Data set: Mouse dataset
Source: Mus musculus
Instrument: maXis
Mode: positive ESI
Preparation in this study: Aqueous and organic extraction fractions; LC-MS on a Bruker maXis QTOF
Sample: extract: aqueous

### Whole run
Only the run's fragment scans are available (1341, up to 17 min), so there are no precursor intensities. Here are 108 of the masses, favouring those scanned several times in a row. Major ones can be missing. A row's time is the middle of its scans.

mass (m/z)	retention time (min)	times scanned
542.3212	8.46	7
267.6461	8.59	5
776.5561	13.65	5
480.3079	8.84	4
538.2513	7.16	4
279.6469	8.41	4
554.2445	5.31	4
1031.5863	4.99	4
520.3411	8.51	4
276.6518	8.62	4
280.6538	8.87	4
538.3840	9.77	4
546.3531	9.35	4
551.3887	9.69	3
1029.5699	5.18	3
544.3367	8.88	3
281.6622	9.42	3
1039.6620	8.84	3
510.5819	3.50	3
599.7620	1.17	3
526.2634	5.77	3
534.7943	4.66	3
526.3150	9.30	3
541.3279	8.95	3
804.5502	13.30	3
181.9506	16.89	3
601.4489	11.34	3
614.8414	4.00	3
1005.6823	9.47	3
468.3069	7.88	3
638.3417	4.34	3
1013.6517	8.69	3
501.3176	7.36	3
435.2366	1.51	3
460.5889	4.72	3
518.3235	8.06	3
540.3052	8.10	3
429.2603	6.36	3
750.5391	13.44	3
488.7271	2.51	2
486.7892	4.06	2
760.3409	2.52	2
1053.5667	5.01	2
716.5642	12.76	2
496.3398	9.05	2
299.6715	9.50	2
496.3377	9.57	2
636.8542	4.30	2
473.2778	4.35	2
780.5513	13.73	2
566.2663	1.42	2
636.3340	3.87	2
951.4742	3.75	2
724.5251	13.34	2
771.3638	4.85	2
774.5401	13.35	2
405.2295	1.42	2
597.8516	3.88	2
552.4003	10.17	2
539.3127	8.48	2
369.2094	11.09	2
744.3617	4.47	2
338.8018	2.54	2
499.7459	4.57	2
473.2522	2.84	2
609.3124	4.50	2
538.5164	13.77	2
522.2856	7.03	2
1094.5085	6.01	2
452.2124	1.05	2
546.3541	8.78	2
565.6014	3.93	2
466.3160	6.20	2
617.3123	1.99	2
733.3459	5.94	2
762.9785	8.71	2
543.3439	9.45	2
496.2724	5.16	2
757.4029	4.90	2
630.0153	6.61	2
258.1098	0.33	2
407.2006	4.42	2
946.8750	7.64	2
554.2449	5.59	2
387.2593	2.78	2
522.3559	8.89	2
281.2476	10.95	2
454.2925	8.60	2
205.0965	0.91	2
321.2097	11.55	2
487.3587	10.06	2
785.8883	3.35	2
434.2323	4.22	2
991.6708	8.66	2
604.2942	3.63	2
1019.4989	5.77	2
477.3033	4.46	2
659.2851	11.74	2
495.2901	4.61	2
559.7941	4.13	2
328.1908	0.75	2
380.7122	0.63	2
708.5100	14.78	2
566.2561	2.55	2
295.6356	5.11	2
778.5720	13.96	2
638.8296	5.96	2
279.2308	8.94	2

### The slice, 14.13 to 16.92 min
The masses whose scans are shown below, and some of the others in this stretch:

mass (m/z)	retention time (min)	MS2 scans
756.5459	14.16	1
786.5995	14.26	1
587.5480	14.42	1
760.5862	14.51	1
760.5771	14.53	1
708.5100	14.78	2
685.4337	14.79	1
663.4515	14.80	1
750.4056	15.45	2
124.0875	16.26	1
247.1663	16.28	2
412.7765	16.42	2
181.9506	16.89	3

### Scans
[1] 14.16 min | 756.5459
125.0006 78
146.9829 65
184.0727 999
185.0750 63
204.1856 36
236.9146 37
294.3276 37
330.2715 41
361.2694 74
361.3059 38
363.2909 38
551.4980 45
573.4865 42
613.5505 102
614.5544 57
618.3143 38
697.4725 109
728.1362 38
Probably PC 34:3, C42H78NO8P, as [M+H]+. Estimated probability 0.71.
Peak assignments: 697.4725: C39H70O8P+ loss of C3H9N | 573.4865: C37H65O4+ | 184.0727: C5H15NO4P+ | 146.9829: C4H4O4P+ | 125.0006: C2H6O4P+

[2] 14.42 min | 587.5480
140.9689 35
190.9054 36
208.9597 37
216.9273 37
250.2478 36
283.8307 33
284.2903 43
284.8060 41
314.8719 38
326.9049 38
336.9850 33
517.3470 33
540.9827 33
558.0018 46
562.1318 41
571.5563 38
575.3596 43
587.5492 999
Ion formula probably C36H72N2NaO2+. Another ion of the same compound would help confirm this.

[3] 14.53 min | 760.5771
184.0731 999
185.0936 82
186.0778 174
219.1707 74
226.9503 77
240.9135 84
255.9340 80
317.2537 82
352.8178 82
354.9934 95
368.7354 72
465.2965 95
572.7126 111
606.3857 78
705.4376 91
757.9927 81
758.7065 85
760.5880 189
A weak lead: PC 34:1, C42H82NO8P, [M+H]+. Estimated probability 0.59.
Peak assignments: 760.5880: C42H83NO8P+ precursor | 465.2965: C23H46O7P+ | 185.0936: C6H18O4P+ | 184.0731: C5H15NO4P+

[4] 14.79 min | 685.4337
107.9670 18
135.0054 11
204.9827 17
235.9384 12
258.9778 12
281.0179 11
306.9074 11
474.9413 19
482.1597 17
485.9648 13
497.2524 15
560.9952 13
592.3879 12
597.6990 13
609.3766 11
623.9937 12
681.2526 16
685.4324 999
Ion formula C42H63NaO4P+; adduct and structure open. Another ion of the same compound would help confirm this.

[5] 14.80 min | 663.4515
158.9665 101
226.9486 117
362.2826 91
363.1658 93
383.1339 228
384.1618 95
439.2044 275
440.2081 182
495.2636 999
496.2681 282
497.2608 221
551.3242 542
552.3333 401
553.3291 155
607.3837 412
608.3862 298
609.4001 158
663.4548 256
[M+H]+ of C42H63O4P, probably Tris(2,4-di-tert-butylphenyl)phosphate, CC(C)(C)c1ccc(OP(=O)(Oc2ccc(C(C)(C)C)cc2C(C)(C)C)Oc2ccc(C(C)(C)C)cc2C(C)(C)C)c(C(C)(C)C)c1. Estimated probability 0.79.
Peak assignments: 663.4548: C42H64O4P+ precursor | 609.4001: C38H58O4P+ loss of C4H6 | 551.3242: C34H48O4P+ | 495.2636: C30H40O4P+ | 439.2044: C26H32O4P+
Candidates for C42H63O4P [M+H]+, with the chance of each: Tris(2,4-di-tert-butylphenyl)phosphate, CC(C)(C)c1ccc(OP(=O)(Oc2ccc(C(C)(C)C)cc2C(C)(C)C)Oc2ccc(C(C)(C)C)cc2C(C)(C)C)c(C(C)(C)C)c1, p=0.79 | something else, p=0.21

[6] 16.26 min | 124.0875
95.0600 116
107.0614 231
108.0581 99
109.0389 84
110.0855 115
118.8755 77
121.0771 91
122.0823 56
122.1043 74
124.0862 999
Ion formula C6H10N3+; adduct and structure open. A better scan would help confirm this.

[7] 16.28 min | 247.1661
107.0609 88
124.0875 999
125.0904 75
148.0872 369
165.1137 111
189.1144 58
Ion formula probably C12H19N6+. Estimated probability 0.74.
Peak assignments: 189.1144: C10H13N4+ loss of C2H6N2 | 165.1137: C8H13N4+ loss of C4H6N2 | 148.0872: C8H10N3+ loss of C4H9N3 | 124.0875: C6H10N3+ | 107.0609: C6H7N2+

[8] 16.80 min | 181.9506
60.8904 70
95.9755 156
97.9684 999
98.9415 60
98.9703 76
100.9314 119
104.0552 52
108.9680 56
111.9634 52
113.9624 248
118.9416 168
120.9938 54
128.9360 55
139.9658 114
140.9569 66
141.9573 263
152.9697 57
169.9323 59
Likely inorganic or metal-containing ion. Estimated probability 0.80.

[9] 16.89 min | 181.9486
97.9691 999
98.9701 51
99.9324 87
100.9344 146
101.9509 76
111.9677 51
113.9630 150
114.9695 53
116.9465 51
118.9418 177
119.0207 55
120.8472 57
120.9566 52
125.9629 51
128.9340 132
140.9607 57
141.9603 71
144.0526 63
Likely inorganic or metal-containing ion. A better scan would help confirm this. Estimated probability 0.78.

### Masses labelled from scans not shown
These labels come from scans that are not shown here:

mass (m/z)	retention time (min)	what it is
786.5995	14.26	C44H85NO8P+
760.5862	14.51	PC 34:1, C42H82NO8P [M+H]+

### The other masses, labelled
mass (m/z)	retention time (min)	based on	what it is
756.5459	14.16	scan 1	likely PC 34:3, C42H78NO8P [M+H]+
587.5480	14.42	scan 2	tentatively C36H72N2NaO2+
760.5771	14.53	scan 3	tentatively PC 34:1, C42H82NO8P [M+H]+
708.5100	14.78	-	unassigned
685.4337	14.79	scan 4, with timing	probably [M+Na]+ of the molecule that gives 663.4515 (likely Tris(2,4-di-tert-butylphenyl)phosphate), usually a lab contaminant
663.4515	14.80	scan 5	likely Tris(2,4-di-tert-butylphenyl)phosphate, C42H63O4P [M+H]+, usually a lab contaminant
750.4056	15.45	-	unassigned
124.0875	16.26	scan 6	probably C6H10N3+
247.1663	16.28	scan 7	tentatively C12H19N6+
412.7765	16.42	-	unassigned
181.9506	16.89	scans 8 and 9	probably an inorganic or metal-containing ion

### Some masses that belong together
- At 14.80 min, 2 masses probably come from one molecule, likely Tris(2,4-di-tert-butylphenyl)phosphate (C42H63O4P), usually a lab contaminant: 663.4515 [M+H]+ and 685.4337 [M+Na]+.